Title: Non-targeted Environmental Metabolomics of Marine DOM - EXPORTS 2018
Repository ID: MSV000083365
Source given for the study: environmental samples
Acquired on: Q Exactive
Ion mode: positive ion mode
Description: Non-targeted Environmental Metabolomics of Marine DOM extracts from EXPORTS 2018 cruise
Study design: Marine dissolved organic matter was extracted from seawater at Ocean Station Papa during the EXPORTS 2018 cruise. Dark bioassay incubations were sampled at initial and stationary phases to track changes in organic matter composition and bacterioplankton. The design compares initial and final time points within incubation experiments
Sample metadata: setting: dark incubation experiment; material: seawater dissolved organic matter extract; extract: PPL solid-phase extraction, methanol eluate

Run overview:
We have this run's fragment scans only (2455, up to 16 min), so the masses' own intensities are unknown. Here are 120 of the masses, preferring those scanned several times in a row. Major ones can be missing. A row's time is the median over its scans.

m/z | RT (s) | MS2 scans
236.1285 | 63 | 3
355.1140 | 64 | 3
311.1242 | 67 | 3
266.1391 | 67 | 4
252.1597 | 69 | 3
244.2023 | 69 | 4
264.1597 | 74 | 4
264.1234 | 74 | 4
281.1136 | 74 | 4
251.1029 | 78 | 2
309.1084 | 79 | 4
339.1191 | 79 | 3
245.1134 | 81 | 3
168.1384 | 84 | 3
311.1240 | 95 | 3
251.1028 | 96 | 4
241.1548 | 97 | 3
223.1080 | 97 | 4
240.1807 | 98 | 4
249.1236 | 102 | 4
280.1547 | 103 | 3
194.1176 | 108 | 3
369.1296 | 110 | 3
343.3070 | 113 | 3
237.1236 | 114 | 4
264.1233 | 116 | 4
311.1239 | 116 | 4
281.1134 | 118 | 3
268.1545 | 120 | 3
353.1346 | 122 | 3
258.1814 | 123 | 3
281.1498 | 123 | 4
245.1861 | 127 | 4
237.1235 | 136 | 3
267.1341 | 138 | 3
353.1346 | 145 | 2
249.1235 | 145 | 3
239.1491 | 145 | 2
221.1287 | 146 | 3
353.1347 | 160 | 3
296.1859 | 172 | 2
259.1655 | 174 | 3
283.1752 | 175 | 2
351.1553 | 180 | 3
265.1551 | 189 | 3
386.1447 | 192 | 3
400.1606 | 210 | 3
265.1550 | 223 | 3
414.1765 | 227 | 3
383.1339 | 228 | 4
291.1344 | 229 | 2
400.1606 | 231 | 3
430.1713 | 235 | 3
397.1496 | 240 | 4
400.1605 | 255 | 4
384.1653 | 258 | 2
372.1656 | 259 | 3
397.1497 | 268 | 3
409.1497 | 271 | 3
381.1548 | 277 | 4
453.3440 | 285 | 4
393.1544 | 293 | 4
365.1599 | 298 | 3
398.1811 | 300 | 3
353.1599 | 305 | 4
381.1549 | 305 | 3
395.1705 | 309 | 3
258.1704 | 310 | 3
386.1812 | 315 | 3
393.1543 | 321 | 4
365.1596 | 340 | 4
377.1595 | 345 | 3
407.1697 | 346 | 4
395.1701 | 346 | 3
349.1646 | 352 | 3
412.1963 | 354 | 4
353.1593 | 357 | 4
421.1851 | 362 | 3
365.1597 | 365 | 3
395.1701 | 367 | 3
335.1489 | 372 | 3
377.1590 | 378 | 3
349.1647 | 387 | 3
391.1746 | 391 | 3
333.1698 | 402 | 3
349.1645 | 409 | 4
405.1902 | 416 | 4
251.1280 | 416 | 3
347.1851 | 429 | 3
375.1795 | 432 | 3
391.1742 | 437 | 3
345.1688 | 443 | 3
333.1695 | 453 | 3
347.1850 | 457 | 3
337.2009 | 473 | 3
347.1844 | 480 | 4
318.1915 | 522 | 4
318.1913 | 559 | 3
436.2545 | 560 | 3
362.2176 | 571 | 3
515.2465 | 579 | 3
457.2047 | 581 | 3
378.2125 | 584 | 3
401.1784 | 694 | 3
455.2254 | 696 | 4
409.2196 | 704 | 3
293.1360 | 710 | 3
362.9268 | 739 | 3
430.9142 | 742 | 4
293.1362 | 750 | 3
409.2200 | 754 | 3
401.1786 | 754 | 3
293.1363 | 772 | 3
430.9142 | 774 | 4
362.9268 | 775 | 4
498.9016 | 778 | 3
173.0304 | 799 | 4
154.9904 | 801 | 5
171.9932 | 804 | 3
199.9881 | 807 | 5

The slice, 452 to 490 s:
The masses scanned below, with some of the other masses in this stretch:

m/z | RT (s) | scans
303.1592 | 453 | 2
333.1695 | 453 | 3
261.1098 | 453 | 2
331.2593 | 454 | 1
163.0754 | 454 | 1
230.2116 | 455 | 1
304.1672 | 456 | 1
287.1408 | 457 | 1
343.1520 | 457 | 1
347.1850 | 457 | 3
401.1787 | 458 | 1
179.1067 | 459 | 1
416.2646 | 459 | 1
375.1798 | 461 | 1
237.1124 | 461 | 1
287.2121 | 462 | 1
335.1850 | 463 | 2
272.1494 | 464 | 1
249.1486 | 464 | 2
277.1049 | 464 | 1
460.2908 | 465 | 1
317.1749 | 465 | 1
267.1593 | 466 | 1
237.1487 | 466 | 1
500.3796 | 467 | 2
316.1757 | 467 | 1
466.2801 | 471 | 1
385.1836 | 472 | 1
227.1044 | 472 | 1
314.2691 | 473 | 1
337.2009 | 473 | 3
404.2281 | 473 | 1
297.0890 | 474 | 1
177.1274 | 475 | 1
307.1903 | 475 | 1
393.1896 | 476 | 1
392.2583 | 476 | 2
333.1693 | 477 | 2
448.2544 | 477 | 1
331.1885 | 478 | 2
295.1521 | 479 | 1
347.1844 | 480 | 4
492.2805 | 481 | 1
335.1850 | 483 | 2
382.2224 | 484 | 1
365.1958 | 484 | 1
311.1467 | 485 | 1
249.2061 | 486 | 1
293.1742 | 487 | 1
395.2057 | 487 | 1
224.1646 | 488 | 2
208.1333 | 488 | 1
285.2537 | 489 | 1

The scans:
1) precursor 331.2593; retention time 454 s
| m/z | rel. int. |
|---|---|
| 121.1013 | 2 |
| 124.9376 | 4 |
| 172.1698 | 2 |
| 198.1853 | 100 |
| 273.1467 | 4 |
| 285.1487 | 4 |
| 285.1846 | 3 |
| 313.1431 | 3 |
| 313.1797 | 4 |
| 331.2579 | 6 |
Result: Ion C17H35N2O4+, likely [M+H]+ of C17H34N2O4; structure open.
Annotated peaks: 198.1853 C12H24NO+; 331.2579 C17H35N2O4+ (precursor)
Possible structures for C17H34N2O4 [M+H]+ (probability): CCCCCCCCCC(=O)NCCN(CCO)CCC(=O)O, p=27%; something else, p=73%

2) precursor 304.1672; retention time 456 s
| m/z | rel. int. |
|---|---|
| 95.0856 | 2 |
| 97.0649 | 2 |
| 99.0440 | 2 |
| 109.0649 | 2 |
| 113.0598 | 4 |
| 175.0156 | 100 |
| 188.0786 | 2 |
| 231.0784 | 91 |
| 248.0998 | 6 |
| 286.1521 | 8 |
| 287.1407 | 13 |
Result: Ion C14H27NO4P+, likely [M+NH4]+ of C14H23O4P; structure open.
Annotated peaks: 175.0156 C6H8O4P+; 231.0784 C10H16O4P+ (C4H11N lost); 287.1407 C14H24O4P+ (NH3 lost)
Possible structures for C14H23O4P [M+NH4]+ (probability): dibutyl phenyl phosphate, CCCCOP(=O)(OCCCC)Oc1ccccc1, p=10%; (2,4-ditert-butylphenyl) dihydrogen phosphate, CC(C)(C)c1ccc(OP(=O)(O)O)c(C(C)(C)C)c1, p=9%; (3,5-ditert-butylphenyl) dihydrogen phosphate, CC(C)(C)c1cc(OP(=O)(O)O)cc(C(C)(C)C)c1, p=5%; something else, p=76%

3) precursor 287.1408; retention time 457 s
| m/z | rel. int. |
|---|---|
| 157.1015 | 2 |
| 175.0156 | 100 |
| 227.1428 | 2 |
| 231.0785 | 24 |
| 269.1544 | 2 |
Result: Comes out with scan 2, and the two masses fit one molecule, C14H23O4P, as [M+NH4]+ there and [M+H]+ here. So this ion is probably C14H24O4P+.
Annotated peaks: 175.0156 C6H8O4P+; 231.0785 C10H16O4P+ (C4H8 lost)
Possible structures for C14H23O4P [M+H]+ (probability): dibutyl phenyl phosphate, CCCCOP(=O)(OCCCC)Oc1ccccc1, p=21%; something else, p=79%

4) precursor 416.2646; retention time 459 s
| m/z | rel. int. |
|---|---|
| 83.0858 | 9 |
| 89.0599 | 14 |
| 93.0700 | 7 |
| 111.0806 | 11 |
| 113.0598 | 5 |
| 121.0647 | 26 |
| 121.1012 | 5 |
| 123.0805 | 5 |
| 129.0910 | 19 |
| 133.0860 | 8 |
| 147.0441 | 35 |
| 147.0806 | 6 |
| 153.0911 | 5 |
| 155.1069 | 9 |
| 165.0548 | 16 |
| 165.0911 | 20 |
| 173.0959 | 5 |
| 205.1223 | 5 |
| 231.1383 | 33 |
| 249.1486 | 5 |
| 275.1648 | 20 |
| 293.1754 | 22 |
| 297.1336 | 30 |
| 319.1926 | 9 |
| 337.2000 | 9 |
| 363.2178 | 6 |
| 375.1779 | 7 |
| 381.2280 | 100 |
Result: Ion C21H38NO7+, likely [M+NH4]+ of C21H34O7; structure open. Likely class: Organooxygen compounds.
Annotated peaks: 83.0858 C6H11+; 89.0599 C4H9O2+; 93.0700 C7H9+; 111.0806 C7H11O+; 113.0598 C6H9O2+; 121.0647 C8H9O+; 121.1012 C9H13+; 129.0910 C7H13O2+; 133.0860 C6H13O3+; 147.0441 C9H7O2+; 147.0806 C10H11O+; 153.0911 C9H13O2+; 155.1069 C9H15O2+; 165.0548 C9H9O3+; 165.0911 C10H13O2+; 173.0959 C12H13O+; 205.1223 C13H17O2+; 337.2000 C19H29O5+; 363.2178 C21H31O5+ (2 H2O + NH3 lost); 381.2280 C21H33O6+ (H2O + NH3 lost)

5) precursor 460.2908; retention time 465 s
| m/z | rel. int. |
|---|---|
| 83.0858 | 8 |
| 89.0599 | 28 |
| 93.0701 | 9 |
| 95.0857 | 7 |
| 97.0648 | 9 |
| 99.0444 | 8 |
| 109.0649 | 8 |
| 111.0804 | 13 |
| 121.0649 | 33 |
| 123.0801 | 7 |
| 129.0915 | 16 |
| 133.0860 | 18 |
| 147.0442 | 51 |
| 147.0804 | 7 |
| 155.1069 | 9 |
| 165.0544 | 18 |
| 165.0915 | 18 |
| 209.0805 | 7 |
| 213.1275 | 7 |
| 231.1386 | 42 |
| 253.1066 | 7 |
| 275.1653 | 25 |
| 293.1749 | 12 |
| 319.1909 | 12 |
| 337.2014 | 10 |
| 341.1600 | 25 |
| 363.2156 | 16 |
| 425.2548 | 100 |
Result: Ion C23H42NO8+, likely [M+NH4]+ of C23H38O8; structure open. Likely class: Organooxygen compounds.
Annotated peaks: 83.0858 C6H11+; 89.0599 C4H9O2+; 93.0701 C7H9+; 95.0857 C7H11+; 97.0648 C6H9O+; 99.0444 C5H7O2+; 109.0649 C7H9O+; 111.0804 C7H11O+; 121.0649 C8H9O+; 129.0915 C7H13O2+; 133.0860 C6H13O3+; 147.0442 C9H7O2+; 147.0804 C10H11O+; 155.1069 C9H15O2+; 165.0544 C9H9O3+; 165.0915 C10H13O2+; 209.0805 C11H13O4+; 213.1275 C15H17O+; 231.1386 C15H19O2+; 253.1066 C13H17O5+; 363.2156 C21H31O5+; 425.2548 C23H37O7+ (H2O + NH3 lost)

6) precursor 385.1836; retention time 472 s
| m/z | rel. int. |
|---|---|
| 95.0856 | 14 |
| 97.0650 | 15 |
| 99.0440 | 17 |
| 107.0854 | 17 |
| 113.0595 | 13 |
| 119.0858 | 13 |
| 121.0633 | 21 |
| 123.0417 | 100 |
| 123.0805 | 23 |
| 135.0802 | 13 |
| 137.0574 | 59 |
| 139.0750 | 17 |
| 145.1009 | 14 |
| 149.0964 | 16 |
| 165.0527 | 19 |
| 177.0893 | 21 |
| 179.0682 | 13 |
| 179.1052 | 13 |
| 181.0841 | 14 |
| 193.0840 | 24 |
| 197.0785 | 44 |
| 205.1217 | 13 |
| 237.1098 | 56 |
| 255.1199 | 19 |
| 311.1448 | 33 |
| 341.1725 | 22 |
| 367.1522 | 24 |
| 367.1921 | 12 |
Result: Ion formula probably C17H30NaO8+.
Annotated peaks: 95.0856 C7H11+; 97.0650 C6H9O+; 99.0440 C5H7O2+; 107.0854 C8H11+; 113.0595 C6H9O2+; 119.0858 C9H11+; 121.0633 C6H10NaO+; 123.0417 C5H8NaO2+; 135.0802 C9H11O+; 137.0574 C6H10NaO2+; 139.0750 C8H11O2+; 145.1009 C11H13+; 149.0964 C10H13O+; 165.0527 C7H10NaO3+; 177.0893 C9H14NaO2+; 179.0682 C8H12NaO3+; 179.1052 C9H16NaO2+; 181.0841 C8H14NaO3+; 193.0840 C9H14NaO3+; 197.0785 C8H14NaO4+; 205.1217 C13H17O2+; 237.1098 C11H18NaO4+; 255.1199 C11H20NaO5+

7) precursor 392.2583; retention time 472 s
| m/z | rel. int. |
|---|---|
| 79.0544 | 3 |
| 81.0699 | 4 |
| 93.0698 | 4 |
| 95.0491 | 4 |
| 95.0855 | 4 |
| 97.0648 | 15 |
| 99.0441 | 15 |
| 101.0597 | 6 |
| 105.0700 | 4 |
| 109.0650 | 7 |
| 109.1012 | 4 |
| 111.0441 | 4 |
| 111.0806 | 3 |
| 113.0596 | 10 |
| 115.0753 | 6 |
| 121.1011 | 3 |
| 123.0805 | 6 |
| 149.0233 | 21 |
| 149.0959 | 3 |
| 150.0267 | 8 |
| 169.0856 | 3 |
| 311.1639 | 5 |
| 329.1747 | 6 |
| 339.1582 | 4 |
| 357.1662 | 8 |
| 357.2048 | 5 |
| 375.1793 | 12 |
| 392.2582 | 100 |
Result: Small ions: 149.0959 C10H13O+, 121.1011 C9H13+, 115.0753 C6H11O2+, 113.0596 C6H9O2+, 111.0806 C7H11O+, 111.0441 C6H7O2+, 109.1012 C8H13+, 109.0650 C7H9O+, 105.0700 C8H9+, 101.0597 C5H9O2+, 99.0441 C5H7O2+, 97.0648 C6H9O+, 95.0855 C7H11+, 95.0491 C6H7O+, 93.0698 C7H9+, 81.0699 C6H9+, 79.0544 C6H7+. Candidate ion formulas, none certain: C18H38N3O4S+ 0.12.

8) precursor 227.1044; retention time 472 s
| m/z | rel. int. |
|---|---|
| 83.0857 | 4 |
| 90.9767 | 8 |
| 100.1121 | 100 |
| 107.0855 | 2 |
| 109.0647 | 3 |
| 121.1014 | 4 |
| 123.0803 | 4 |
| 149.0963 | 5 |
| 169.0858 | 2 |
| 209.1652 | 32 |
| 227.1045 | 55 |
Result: Ion formula C13H16NaO2+; adduct and structure open. This ion alone may not settle the call. Much of the strong signal is not assigned to this ion.

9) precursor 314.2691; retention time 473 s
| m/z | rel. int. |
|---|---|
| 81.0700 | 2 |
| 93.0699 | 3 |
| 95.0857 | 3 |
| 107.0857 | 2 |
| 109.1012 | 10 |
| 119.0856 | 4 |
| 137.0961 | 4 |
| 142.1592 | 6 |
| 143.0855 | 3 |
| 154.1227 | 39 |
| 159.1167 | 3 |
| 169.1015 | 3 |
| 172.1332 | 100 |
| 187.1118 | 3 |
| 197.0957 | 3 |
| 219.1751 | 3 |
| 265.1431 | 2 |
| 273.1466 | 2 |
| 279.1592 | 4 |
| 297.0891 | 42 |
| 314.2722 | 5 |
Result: Ion C18H36NO3+, likely [M+H]+ of C18H35NO3; structure open.
Annotated peaks: 109.1012 C8H13+; 142.1592 C9H20N+; 154.1227 C9H16NO+; 172.1332 C9H18NO2+; 314.2722 C18H36NO3+ (precursor)

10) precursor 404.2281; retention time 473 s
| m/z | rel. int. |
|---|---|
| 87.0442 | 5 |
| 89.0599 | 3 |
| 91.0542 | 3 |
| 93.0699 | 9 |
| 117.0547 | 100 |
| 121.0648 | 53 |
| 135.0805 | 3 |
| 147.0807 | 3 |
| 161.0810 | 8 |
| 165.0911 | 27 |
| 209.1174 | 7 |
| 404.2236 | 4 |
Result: [M+NH4]+ of C19H30O8; best candidate, uncertain: COC(=O)COCCOCCOCCOCCOCCOc1ccccc1. Likely class: Phenol ethers.
Annotated peaks: 87.0442 C4H7O2+; 93.0699 C7H9+; 117.0547 C5H9O3+; 121.0648 C8H9O+; 161.0810 C7H13O4+; 165.0911 C10H13O2+; 209.1174 C12H17O3+; 404.2236 C19H34NO8+ (precursor)
Possible structures for C19H30O8 [M+NH4]+ (probability): COC(=O)COCCOCCOCCOCCOCCOc1ccccc1, p=69%; something else, p=31%

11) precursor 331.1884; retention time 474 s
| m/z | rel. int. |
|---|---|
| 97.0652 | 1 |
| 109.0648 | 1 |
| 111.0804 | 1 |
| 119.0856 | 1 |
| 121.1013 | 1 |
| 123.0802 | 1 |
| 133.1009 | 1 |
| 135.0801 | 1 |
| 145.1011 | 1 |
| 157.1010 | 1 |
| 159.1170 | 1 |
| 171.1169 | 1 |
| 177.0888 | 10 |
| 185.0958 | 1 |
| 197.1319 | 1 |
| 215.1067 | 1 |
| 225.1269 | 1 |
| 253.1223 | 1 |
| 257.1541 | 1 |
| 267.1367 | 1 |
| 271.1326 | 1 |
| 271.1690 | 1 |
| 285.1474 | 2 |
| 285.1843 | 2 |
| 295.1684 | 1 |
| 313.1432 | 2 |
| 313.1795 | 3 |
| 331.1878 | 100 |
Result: Ion formula probably C18H28NaO4+. This scan alone may not settle the call.
Annotated peaks: 97.0652 C6H9O+; 109.0648 C7H9O+; 111.0804 C7H11O+; 119.0856 C9H11+; 121.1013 C9H13+; 133.1009 C10H13+; 135.0801 C9H11O+; 145.1011 C11H13+; 157.1010 C12H13+; 159.1170 C12H15+; 171.1169 C13H15+; 177.0888 C9H14NaO2+; 197.1319 C15H17+; 225.1269 C16H17O+; 257.1541 C17H21O2+; 271.1690 C18H23O2+; 285.1474 C16H22NaO3+ (C2H6O lost); 331.1878 C18H28NaO4+ (precursor)

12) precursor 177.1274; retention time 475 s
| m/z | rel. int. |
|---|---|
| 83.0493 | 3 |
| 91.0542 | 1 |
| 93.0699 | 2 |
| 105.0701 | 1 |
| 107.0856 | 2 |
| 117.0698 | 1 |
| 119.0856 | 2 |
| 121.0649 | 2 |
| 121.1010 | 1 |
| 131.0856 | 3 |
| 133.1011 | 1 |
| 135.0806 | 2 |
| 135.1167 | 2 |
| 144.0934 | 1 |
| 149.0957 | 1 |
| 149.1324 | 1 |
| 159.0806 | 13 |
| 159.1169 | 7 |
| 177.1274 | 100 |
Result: Ion formula C12H17O+; adduct and structure open.
Annotated peaks: 83.0493 C5H7O+ (C7H10 lost); 91.0542 C7H7+ (C5H10O lost); 93.0699 C7H9+ (C5H8O lost); 105.0701 C8H9+ (C4H8O lost); 107.0856 C8H11+ (C4H6O lost); 117.0698 C9H9+ (C3H8O lost); 119.0856 C9H11+ (C3H6O lost); 121.0649 C8H9O+ (C4H8 lost); 121.1010 C9H13+ (C3H4O lost); 131.0856 C10H11+ (C2H6O lost); 133.1011 C10H13+ (C2H4O lost); 135.0806 C9H11O+ (C3H6 lost); 135.1167 C10H15+ (C2H2O lost); 149.0957 C10H13O+ (C2H4 lost); 149.1324 C11H17+ (CO lost); 159.1169 C12H15+ (H2O lost); 177.1274 C12H17O+ (precursor)

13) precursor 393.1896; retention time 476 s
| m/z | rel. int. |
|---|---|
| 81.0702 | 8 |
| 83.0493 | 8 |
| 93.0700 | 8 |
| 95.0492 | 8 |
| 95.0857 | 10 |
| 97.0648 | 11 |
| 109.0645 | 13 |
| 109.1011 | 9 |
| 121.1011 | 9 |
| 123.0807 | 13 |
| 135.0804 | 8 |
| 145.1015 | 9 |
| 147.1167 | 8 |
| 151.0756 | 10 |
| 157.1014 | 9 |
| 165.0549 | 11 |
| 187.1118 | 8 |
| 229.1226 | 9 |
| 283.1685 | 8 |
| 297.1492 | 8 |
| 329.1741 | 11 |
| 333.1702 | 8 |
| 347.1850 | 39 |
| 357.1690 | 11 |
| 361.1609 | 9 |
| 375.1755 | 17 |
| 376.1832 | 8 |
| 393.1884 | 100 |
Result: Neutral losses: 2 H2O to 357.1690, CH2O2 to 347.1850, CH2O2 + H2O to 329.1741. Small ions: 157.1014 C12H13+, 151.0756 C9H11O2+, 147.1167 C11H15+, 145.1015 C11H13+, 135.0804 C9H11O+, 121.1011 C9H13+, 109.1011 C8H13+, 109.0645 C7H9O+, 97.0648 C6H9O+, 95.0857 C7H11+, 95.0492 C6H7O+, 93.0700 C7H9+, 83.0493 C5H7O+, 81.0702 C6H9+.

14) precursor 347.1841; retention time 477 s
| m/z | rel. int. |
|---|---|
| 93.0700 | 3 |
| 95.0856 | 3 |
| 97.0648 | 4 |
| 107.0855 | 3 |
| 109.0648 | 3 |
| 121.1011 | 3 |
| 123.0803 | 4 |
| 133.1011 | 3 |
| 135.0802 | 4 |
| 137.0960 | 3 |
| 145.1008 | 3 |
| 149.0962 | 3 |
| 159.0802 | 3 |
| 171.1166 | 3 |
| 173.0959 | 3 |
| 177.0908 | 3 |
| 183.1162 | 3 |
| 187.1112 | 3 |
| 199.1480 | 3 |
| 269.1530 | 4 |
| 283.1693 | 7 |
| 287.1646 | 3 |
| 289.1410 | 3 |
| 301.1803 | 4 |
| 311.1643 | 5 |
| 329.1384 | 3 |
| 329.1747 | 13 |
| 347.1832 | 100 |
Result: Neutral losses: H2O to 329.1747. Small ions: 171.1166 C13H15+, 149.0962 C10H13O+, 145.1008 C11H13+, 137.0960 C9H13O+, 135.0802 C9H11O+, 133.1011 C10H13+, 121.1011 C9H13+, 109.0648 C7H9O+, 107.0855 C8H11+, 97.0648 C6H9O+, 95.0856 C7H11+, 93.0700 C7H9+. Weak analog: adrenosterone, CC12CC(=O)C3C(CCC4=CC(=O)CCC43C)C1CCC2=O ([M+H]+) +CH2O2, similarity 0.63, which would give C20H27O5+.

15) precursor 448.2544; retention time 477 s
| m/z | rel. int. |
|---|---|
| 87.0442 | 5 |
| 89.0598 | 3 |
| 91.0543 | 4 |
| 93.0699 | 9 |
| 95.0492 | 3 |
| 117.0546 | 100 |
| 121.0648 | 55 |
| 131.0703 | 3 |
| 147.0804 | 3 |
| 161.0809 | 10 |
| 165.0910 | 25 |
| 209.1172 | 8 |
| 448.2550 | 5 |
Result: Likely COC(=O)COCCOCCOCCOCCOCCOCCOc1ccccc1 (C21H34O9, [M+NH4]+). Likely class: Phenol ethers.
Annotated peaks: 87.0442 C4H7O2+; 93.0699 C7H9+; 117.0546 C5H9O3+ from *CCOCC(=O)OC; 121.0648 C8H9O+ from *CCOc1ccccc1; 161.0809 C7H13O4+ from *CCOCCOCC(=O)OC; 165.0910 C10H13O2+ from *CCOCCOc1ccccc1; 209.1172 C12H17O3+ from *CCOCCOCCOc1ccccc1; 448.2550 C21H38NO9+ (precursor)
Possible structures for C21H34O9 [M+NH4]+ (probability): COC(=O)COCCOCCOCCOCCOCCOCCOc1ccccc1, p=72%; something else, p=28%

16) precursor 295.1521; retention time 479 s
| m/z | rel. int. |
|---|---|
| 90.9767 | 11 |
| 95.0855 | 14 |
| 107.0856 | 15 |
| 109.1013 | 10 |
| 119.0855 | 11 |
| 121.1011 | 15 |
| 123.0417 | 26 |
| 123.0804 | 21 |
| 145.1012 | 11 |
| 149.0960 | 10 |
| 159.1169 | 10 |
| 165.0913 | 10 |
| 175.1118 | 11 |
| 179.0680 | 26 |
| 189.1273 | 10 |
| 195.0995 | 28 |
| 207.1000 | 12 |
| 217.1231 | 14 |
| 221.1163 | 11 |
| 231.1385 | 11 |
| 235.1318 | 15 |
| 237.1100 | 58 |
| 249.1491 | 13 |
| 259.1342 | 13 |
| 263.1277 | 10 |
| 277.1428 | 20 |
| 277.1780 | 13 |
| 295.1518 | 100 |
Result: [M+H]+ of C12H18N6O3; best candidate, uncertain: Puromycin aminonucleoside, CN(C)c1ncnc2c1ncn2C1OC(CO)C(N)C1O. This spectrum alone may not be enough to confirm it.
Annotated peaks: 95.0855 C7H11+; 107.0856 C8H11+; 109.1013 C8H13+; 179.0680 C6H7N6O+; 195.0995 C7H11N6O+; 221.1163 C11H15N3O2+•; 237.1100 C9H13N6O2+ (C3H6O lost); 295.1518 C12H19N6O3+ (precursor)
Possible structures for C12H18N6O3 [M+H]+ (probability): Puromycin aminonucleoside, CN(C)c1ncnc2c1ncn2C1OC(CO)C(N)C1O, p=52%; CN(C)c1ncnc2c1ncn2C1OC(CO)C(O)C1N, p=3%; something else, p=45%

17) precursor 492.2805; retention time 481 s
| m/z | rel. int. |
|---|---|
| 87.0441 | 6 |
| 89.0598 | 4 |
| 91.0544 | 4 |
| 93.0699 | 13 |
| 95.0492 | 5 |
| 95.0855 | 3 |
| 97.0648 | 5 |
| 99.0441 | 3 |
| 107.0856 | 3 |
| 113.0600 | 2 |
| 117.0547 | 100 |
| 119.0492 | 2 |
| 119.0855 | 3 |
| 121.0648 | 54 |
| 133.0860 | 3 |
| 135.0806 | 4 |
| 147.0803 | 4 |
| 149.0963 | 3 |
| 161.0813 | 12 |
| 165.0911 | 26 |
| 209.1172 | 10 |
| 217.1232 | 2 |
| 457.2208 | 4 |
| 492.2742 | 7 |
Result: [M+NH4]+ of C23H38O10; best candidate, uncertain: COC(=O)COCCOCCOCCOCCOCCOCCOCCOc1ccccc1. Likely class: Phenol ethers.
Annotated peaks: 87.0441 C4H7O2+; 89.0598 C4H9O2+; 91.0544 C7H7+; 93.0699 C7H9+; 95.0492 C6H7O+; 97.0648 C6H9O+; 117.0547 C5H9O3+; 121.0648 C8H9O+; 135.0806 C9H11O+; 161.0813 C7H13O4+; 165.0911 C10H13O2+; 209.1172 C12H17O3+
Possible structures for C23H38O10 [M+NH4]+ (probability): COC(=O)COCCOCCOCCOCCOCCOCCOCCOc1ccccc1, p=63%; O=C(O)CCOCCOCCOCCOCCOCCOCCOCCOc1ccccc1, p=4%; something else, p=33%

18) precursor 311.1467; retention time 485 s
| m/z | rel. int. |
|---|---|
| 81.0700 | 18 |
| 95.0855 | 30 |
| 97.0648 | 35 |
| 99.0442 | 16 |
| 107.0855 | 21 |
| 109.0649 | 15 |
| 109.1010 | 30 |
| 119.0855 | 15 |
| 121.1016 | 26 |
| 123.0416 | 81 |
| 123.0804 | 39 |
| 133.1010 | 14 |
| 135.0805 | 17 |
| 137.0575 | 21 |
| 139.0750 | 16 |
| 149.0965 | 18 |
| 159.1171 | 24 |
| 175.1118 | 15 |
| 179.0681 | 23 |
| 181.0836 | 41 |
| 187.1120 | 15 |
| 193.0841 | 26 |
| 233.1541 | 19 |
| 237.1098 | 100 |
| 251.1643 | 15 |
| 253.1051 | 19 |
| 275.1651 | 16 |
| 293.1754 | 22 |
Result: Small ions: 159.1171 C12H15+, 149.0965 C10H13O+, 135.0805 C9H11O+, 133.1010 C10H13+, 121.1016 C9H13+, 119.0855 C9H11+, 109.1010 C8H13+, 109.0649 C7H9O+, 107.0855 C8H11+, 99.0442 C5H7O2+, 97.0648 C6H9O+, 95.0855 C7H11+, 81.0700 C6H9+. Candidate ion formulas, none certain: C14H24NaO6+ 0.12.

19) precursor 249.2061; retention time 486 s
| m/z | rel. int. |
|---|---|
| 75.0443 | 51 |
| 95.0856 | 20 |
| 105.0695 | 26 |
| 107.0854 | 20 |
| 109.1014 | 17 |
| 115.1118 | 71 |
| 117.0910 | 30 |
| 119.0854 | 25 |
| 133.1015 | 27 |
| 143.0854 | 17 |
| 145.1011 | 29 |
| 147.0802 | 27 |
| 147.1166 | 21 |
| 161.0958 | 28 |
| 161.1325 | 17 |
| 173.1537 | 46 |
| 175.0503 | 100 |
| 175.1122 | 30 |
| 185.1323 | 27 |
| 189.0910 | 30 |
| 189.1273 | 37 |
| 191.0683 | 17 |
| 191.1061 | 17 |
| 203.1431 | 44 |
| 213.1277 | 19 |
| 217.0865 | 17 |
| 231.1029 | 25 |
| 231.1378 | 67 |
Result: Ion formula probably C13H29O4+.

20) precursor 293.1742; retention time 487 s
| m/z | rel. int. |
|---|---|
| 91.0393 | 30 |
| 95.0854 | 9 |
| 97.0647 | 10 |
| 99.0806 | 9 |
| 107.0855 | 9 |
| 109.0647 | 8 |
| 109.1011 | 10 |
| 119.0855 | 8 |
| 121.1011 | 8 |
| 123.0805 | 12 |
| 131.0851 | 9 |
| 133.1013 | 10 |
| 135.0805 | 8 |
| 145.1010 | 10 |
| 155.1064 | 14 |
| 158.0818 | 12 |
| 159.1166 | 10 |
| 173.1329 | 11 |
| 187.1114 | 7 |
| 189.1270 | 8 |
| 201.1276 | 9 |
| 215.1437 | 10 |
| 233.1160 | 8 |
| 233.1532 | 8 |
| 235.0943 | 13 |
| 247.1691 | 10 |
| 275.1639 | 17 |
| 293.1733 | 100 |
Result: Ion formula C17H25O4+; adduct and structure open. This scan alone may not settle the call.
Annotated peaks: 91.0393 C3H7O3+; 95.0854 C7H11+; 97.0647 C6H9O+; 99.0806 C6H11O+; 107.0855 C8H11+; 109.0647 C7H9O+; 109.1011 C8H13+; 119.0855 C9H11+; 121.1011 C9H13+; 131.0851 C10H11+; 133.1013 C10H13+; 135.0805 C9H11O+; 145.1010 C11H13+; 155.1064 C9H15O2+; 159.1166 C12H15+; 173.1329 C13H17+; 187.1114 C13H15O+; 189.1270 C13H17O+; 201.1276 C14H17O+ (C3H8O3 lost); 215.1437 C15H19O+ (C2H6O3 lost); 233.1532 C15H21O2+ (C2H4O2 lost); 247.1691 C16H23O2+ (CH2O2 lost); 275.1639 C17H23O3+ (H2O lost); 293.1733 C17H25O4+ (precursor)

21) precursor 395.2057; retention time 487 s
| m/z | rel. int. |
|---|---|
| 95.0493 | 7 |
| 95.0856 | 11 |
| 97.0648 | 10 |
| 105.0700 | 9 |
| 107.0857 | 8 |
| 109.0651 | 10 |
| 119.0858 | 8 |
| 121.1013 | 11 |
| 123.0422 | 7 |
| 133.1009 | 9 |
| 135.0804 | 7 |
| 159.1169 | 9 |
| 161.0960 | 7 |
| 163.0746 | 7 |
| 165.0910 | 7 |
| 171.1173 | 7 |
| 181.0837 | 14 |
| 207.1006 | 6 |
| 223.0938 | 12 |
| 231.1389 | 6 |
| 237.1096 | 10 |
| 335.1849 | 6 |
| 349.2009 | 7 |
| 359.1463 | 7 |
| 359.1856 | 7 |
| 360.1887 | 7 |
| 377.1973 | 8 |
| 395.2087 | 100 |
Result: Ion C21H31O7+, likely [M+H]+ of C21H30O7; structure open. This scan alone may not settle the call.
Annotated peaks: 95.0493 C6H7O+; 95.0856 C7H11+; 97.0648 C6H9O+; 105.0700 C8H9+; 107.0857 C8H11+; 109.0651 C7H9O+; 119.0858 C9H11+; 121.1013 C9H13+; 133.1009 C10H13+; 135.0804 C9H11O+; 159.1169 C12H15+; 161.0960 C11H13O+; 163.0746 C10H11O2+; 165.0910 C10H13O2+; 171.1173 C13H15+; 231.1389 C15H19O2+; 335.1849 C19H27O5+ (C2H4O2 lost); 349.2009 C20H29O5+ (CH2O2 lost); 359.1856 C21H27O5+ (2 H2O lost); 377.1973 C21H29O6+ (H2O lost); 395.2087 C21H31O7+ (precursor)

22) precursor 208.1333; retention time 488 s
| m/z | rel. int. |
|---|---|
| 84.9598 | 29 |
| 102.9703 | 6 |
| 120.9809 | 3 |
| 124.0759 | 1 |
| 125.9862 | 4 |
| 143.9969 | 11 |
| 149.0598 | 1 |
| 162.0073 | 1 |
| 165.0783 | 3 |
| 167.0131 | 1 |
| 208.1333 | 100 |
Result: Ion formula probably C12H18NO2+.

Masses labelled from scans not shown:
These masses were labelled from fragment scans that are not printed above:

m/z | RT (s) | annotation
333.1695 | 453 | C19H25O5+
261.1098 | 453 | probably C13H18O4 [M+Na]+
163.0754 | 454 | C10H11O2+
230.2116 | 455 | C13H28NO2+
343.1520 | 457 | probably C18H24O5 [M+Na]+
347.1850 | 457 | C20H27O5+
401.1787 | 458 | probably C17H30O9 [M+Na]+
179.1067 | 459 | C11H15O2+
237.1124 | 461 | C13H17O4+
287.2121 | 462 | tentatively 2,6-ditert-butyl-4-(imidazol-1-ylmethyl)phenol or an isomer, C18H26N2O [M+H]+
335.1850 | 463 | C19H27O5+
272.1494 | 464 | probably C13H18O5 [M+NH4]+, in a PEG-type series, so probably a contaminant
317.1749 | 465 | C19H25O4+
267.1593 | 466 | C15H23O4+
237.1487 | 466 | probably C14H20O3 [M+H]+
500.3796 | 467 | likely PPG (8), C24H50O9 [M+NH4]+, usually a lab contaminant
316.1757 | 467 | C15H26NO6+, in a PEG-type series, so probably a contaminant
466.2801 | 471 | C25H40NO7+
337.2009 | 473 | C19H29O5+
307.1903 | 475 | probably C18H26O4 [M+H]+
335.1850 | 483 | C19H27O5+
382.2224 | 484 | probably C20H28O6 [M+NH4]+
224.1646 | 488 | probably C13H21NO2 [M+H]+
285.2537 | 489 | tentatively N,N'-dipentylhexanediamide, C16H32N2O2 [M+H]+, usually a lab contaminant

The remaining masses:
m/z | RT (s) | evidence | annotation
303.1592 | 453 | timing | probably [M+H-H2O]+ of the molecule that gives 343.1520 (C18H24O5)
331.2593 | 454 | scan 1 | probably C17H34N2O4 [M+H]+
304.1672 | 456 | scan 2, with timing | probably [M+NH4]+ of the molecule that gives 287.1408 (C14H23O4P)
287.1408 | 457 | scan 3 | probably C14H23O4P [M+H]+
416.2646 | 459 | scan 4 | probably C21H34O7 [M+NH4]+
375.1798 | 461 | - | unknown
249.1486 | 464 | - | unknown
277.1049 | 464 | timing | probably [M+Na]+ of the molecule that gives 272.1494 (C13H18O5), in a PEG-type series, so probably a contaminant
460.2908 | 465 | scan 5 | probably C23H38O8 [M+NH4]+
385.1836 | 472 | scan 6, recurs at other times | tentatively C17H30NaO8+ (perhaps background, or a peak's tail)
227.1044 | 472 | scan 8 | probably C13H16NaO2+ (the spectrum may be mixed)
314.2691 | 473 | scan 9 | probably C18H35NO3 [M+H]+
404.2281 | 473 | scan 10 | tentatively COC(=O)COCCOCCOCCOCCOCCOc1ccccc1, C19H30O8 [M+NH4]+, usually a lab contaminant
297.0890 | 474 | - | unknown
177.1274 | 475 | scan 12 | C12H17O+
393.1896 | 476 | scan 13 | unknown
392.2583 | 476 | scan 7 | unknown
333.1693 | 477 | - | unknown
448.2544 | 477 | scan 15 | likely COC(=O)COCCOCCOCCOCCOCCOCCOc1ccccc1, C21H34O9 [M+NH4]+, usually a lab contaminant
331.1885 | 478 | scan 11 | tentatively C18H28NaO4+
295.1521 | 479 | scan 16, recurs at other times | tentatively Puromycin aminonucleoside, C12H18N6O3 [M+H]+ (perhaps background, or a peak's tail)
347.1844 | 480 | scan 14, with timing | probably [M+H-H2O]+ of the molecule that gives 382.2224 (C20H28O6)
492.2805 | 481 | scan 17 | tentatively COC(=O)COCCOCCOCCOCCOCCOCCOCCOc1ccccc1, C23H38O10 [M+NH4]+, usually a lab contaminant
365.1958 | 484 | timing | probably [M+H]+ of the molecule that gives 382.2224 (C20H28O6)
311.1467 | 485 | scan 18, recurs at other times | unknown (perhaps background, or a peak's tail)
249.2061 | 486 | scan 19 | tentatively C13H29O4+
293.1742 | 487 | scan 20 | probably C17H25O4+
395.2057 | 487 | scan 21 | probably C21H30O7 [M+H]+
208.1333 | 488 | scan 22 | tentatively C12H18NO2+

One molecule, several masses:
- At 457 s, 2 masses probably come from one molecule, C14H23O4P: 287.1408 [M+H]+ and 304.1672 [M+NH4]+.
- At 457 s, 2 masses probably come from one molecule, C18H24O5: 343.1520 [M+Na]+ and 303.1592 [M+H-H2O]+.
- At 464 s, 2 masses probably come from one molecule, C13H18O5, in a PEG-type series, so probably a contaminant: 272.1494 [M+NH4]+ and 277.1049 [M+Na]+.
- At 484 s, 3 masses probably come from one molecule, C20H28O6: 382.2224 [M+NH4]+, 365.1958 [M+H]+ and 347.1844 [M+H-H2O]+.